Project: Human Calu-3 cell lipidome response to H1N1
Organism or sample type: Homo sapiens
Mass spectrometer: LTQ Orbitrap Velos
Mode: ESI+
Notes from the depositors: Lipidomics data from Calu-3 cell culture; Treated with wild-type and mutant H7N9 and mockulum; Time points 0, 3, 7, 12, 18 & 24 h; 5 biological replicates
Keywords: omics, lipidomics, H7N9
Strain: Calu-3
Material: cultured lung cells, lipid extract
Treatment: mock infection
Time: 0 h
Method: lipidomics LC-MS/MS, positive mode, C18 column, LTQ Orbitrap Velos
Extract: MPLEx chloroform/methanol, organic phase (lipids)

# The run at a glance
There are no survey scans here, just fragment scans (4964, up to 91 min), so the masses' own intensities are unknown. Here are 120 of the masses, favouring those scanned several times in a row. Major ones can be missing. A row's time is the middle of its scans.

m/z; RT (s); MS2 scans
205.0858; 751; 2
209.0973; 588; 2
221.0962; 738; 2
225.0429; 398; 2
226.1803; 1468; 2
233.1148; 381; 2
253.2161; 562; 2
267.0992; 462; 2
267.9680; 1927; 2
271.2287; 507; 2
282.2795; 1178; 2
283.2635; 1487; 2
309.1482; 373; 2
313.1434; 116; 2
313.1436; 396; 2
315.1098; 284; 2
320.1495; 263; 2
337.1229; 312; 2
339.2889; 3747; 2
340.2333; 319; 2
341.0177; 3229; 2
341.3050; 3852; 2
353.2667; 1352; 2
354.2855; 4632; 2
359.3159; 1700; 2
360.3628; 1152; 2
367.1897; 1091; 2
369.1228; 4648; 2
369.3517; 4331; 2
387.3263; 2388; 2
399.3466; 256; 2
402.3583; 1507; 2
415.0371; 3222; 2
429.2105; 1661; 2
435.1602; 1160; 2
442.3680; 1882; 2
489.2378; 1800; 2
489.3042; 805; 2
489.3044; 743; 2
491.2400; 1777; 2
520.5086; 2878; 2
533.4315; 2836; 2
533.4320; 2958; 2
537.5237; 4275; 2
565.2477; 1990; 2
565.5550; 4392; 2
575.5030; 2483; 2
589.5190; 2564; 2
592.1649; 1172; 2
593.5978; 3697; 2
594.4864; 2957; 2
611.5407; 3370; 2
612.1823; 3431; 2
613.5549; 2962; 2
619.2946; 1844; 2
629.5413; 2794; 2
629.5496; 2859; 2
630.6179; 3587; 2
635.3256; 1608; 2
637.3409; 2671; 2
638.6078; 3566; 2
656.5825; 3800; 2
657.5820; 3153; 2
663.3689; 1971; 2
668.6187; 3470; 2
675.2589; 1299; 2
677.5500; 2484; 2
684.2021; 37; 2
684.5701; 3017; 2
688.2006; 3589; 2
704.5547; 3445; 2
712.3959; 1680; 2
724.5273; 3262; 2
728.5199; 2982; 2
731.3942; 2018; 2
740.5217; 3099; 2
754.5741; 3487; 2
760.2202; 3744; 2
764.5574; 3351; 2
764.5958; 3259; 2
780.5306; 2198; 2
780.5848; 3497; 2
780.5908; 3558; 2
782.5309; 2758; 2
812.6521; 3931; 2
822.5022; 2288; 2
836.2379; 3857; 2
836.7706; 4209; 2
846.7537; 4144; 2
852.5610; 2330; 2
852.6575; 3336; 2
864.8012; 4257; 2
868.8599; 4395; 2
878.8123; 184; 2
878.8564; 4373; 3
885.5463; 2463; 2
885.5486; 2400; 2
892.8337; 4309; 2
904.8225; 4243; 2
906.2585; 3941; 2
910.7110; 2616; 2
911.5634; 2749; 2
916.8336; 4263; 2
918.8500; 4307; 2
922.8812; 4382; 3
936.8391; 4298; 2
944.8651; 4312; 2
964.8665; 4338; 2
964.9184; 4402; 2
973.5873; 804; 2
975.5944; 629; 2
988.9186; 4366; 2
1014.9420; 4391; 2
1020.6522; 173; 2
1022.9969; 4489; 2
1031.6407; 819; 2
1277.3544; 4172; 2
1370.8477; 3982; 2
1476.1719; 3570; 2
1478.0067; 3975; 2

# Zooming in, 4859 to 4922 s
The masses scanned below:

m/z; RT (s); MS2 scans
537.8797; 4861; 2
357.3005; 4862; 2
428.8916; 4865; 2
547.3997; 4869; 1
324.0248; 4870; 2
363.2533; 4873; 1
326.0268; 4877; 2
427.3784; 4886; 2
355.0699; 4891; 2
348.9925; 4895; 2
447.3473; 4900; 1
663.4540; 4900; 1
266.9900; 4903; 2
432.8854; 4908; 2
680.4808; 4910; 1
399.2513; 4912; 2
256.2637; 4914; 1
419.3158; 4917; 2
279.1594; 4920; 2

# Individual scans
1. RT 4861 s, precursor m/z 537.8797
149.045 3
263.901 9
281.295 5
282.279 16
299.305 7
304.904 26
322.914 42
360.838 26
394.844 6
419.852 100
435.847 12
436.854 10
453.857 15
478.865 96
Likely inorganic or metal-containing ion.

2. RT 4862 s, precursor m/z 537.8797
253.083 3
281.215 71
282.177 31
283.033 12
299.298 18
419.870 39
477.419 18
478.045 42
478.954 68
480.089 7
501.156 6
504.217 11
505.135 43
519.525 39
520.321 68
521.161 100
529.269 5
Likely inorganic or metal-containing ion. This scan alone may not settle the call.

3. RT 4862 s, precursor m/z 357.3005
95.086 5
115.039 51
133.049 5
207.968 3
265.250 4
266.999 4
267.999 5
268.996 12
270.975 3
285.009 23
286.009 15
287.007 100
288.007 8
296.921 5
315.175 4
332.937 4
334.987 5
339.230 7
Likely formula C21H40O4 ([M+H]+, ion C21H41O4+).

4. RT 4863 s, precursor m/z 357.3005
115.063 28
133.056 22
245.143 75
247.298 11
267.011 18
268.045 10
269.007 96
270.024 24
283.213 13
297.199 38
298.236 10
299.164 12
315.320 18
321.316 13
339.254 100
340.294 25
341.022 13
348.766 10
Tentative composition C21H41O4+. This scan alone may not settle the call. Some main peaks are unassigned, so the spectrum may be mixed.

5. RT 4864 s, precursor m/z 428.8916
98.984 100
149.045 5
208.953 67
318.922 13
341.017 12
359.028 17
The ion is C9H16Cl6O4P+.

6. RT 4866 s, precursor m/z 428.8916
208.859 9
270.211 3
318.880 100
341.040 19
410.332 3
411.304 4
The ion is C9H16Cl6O4P+. This scan alone may not settle the call.

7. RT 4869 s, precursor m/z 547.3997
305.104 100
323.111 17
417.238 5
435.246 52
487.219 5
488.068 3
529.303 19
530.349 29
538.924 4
The ion is C33H55O6+. This scan alone may not settle the call. Some main peaks are unassigned, so the spectrum may be mixed.

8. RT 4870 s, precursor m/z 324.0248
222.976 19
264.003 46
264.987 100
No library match. Formula candidates: C8H16KNO8P+ 0.42. Losses from the precursor: C2H4O2 to 264.003.

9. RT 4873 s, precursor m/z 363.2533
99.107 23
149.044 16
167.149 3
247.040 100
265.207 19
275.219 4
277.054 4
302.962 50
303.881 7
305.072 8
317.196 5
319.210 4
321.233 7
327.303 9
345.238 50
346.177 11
Tentative composition C22H35O4+. Some main peaks are unassigned, so the spectrum may be mixed.

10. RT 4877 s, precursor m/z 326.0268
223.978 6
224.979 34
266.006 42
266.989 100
Likely inorganic or metal-containing ion. This scan alone may not settle the call.

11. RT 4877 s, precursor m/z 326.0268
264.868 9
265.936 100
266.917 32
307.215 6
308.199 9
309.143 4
Likely inorganic or metal-containing ion. This scan alone may not settle the call.

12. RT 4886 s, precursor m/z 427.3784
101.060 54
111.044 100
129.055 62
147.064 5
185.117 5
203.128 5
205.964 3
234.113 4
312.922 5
Likely formula C26H50O4 ([M+H]+, ion C26H51O4+). Likely class: Fatty Acyls.
Structure candidates for C26H50O4 [M+H]+, most likely first: bis(8-methylnonyl) hexanedioate, CC(C)CCCCCCCOC(=O)CCCCC(=O)OCCCCCCCC(C)C 0.21; didecyl hexanedioate, CCCCCCCCCCOC(=O)CCCCC(=O)OCCCCCCCCCC 0.08; bis(5-methyl-2-propan-2-ylhexyl) hexanedioate, CC(C)CCC(COC(=O)CCCCC(=O)OCC(CCC(C)C)C(C)C)C(C)C 0.03; something else 0.68
Peak assignments: 101.060 = C5H9O2+; 111.044 = C6H7O2+; 129.055 = C6H9O3+; 147.064 = C6H11O4+; 185.117 = C10H17O3+; 203.128 = C10H19O4+

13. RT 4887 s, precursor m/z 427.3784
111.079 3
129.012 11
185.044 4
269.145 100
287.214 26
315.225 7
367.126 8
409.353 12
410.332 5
The ion is C26H51O4+. This scan alone may not settle the call. Some main peaks are unassigned, so the spectrum may be mixed.

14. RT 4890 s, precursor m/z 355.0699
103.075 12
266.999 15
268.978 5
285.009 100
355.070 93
Likely siloxane background ion.

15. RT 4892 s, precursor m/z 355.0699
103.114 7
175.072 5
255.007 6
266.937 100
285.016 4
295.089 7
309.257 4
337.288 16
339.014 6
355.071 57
Likely inorganic or metal-containing ion. This scan alone may not settle the call.

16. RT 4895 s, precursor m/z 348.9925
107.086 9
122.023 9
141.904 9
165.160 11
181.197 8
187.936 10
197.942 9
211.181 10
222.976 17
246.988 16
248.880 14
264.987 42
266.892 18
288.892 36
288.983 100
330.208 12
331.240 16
Likely inorganic or metal-containing ion.

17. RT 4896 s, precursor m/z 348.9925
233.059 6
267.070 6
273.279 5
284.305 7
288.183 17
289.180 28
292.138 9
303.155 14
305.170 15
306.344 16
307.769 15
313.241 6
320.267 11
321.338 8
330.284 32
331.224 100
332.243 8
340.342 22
Likely inorganic or metal-containing ion. This scan alone may not settle the call.

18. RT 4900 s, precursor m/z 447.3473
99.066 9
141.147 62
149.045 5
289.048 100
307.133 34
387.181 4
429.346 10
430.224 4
Tentative composition C28H47O4+. This scan alone may not settle the call. Some main peaks are unassigned, so the spectrum may be mixed.

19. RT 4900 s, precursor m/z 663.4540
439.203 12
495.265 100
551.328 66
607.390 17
Likely Tris(2,4-di-tert-butylphenyl)phosphate, CC(C)(C)c1ccc(OP(=O)(Oc2ccc(C(C)(C)C)cc2C(C)(C)C)Oc2ccc(C(C)(C)C)cc2C(C)(C)C)c(C(C)(C)C)c1 (C42H63O4P, [M+H]+). Likely class: Organic phosphoric acids and derivatives.
Structure candidates for C42H63O4P [M+H]+, most likely first: Tris(2,4-di-tert-butylphenyl)phosphate, CC(C)(C)c1ccc(OP(=O)(Oc2ccc(C(C)(C)C)cc2C(C)(C)C)Oc2ccc(C(C)(C)C)cc2C(C)(C)C)c(C(C)(C)C)c1 0.80; tris(3,5-ditert-butylphenyl) phosphate, CC(C)(C)c1cc(OP(=O)(Oc2cc(C(C)(C)C)cc(C(C)(C)C)c2)Oc2cc(C(C)(C)C)cc(C(C)(C)C)c2)cc(C(C)(C)C)c1 0.04; something else 0.16
Peak assignments: 439.203 = C26H32O4P+; 495.265 = C30H40O4P+; 551.328 = C34H48O4P+; 607.390 = C38H56O4P+

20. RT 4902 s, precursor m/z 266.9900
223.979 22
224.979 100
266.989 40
Likely inorganic or metal-containing ion.

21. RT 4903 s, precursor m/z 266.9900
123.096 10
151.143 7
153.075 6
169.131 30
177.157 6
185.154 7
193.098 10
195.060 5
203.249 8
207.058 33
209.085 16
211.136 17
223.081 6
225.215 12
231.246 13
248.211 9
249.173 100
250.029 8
Likely inorganic or metal-containing ion. This scan alone may not settle the call.

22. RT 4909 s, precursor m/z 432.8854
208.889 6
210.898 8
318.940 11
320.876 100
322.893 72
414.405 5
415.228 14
Likely inorganic or metal-containing ion. This scan alone may not settle the call.

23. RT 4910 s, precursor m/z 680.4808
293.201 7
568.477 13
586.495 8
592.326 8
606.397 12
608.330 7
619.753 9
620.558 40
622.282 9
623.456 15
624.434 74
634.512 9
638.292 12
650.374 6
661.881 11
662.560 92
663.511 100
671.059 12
Tentative composition C42H67NO4P+. Another ion of the same compound would help confirm this.

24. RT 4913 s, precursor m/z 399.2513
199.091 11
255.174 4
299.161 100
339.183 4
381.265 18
Likely Tri(butoxyethyl)phosphate, CCCCOCCOP(=O)(OCCOCCCC)OCCOCCCC (C18H39O7P, [M+H]+). Likely class: Organic phosphoric acids and derivatives. This scan alone may not settle the call.
Structure candidates for C18H39O7P [M+H]+, most likely first: Tri(butoxyethyl)phosphate, CCCCOCCOP(=O)(OCCOCCCC)OCCOCCCC 0.85; something else 0.15
Peak assignments: 299.161 = C12H28O6P+

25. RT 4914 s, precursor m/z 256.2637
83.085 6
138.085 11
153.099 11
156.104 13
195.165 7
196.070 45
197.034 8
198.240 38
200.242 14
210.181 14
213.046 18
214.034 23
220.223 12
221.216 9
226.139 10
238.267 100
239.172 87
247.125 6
Tentative composition C16H34NO+. Some main peaks are unassigned, so the spectrum may be mixed.

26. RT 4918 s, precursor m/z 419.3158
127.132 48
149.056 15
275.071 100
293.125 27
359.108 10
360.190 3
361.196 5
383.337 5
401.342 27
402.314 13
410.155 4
Tentative composition C26H43O4+. Some main peaks are unassigned, so the spectrum may be mixed.

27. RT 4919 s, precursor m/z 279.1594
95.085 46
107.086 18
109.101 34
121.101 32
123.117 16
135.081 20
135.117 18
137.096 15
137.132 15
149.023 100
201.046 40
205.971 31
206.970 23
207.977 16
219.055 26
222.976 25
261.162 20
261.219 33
Likely formula C16H22O4 ([M+H]+, ion C16H23O4+). Likely class: Benzene and substituted derivatives.
Peak assignments: 95.085 = C7H11+; 107.086 = C8H11+; 109.101 = C8H13+; 121.101 = C9H13+; 123.117 = C9H15+; 135.081 = C9H11O+; 135.117 = C10H15+; 137.096 = C9H13O+; 137.132 = C10H17+; 149.023 = C8H5O3+

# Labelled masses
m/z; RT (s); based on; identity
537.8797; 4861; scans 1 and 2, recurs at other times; probably an inorganic or metal-containing ion (perhaps background, or a peak's tail)
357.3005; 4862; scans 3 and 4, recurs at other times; probably C21H40O4 [M+H]+ (perhaps background, or a peak's tail)
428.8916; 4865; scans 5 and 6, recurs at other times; probably C9H16Cl6O4P+ (perhaps background, or a peak's tail)
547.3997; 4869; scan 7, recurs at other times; probably C33H55O6+ (the spectrum may be mixed) (perhaps background, or a peak's tail)
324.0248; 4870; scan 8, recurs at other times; no label (perhaps background, or a peak's tail)
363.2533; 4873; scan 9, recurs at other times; tentatively C22H35O4+ (the spectrum may be mixed) (perhaps background, or a peak's tail)
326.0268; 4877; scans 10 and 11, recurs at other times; probably an inorganic or metal-containing ion (perhaps background, or a peak's tail)
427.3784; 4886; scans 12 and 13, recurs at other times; probably C26H50O4 [M+H]+ (perhaps background, or a peak's tail)
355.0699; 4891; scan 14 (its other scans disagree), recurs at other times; probably a siloxane background ion (perhaps background, or a peak's tail)
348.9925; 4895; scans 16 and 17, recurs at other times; probably an inorganic or metal-containing ion (perhaps background, or a peak's tail)
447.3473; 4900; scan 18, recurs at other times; tentatively C28H47O4+ (the spectrum may be mixed) (perhaps background, or a peak's tail)
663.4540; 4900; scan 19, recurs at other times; likely Tris(2,4-di-tert-butylphenyl)phosphate, C42H63O4P [M+H]+, usually a lab contaminant (perhaps background, or a peak's tail)
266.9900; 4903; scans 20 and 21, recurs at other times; probably an inorganic or metal-containing ion (perhaps background, or a peak's tail)
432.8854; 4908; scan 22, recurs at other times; probably an inorganic or metal-containing ion (perhaps background, or a peak's tail)
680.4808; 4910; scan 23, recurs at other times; tentatively C42H67NO4P+ (perhaps background, or a peak's tail)
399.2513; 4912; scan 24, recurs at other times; likely Tri(butoxyethyl)phosphate, C18H39O7P [M+H]+, usually a lab contaminant (perhaps background, or a peak's tail)
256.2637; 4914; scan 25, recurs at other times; tentatively C16H34NO+ (the spectrum may be mixed) (perhaps background, or a peak's tail)
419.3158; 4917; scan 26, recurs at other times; tentatively C26H43O4+ (the spectrum may be mixed) (perhaps background, or a peak's tail)
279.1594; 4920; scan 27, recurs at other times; probably C16H22O4 [M+H]+ (perhaps background, or a peak's tail)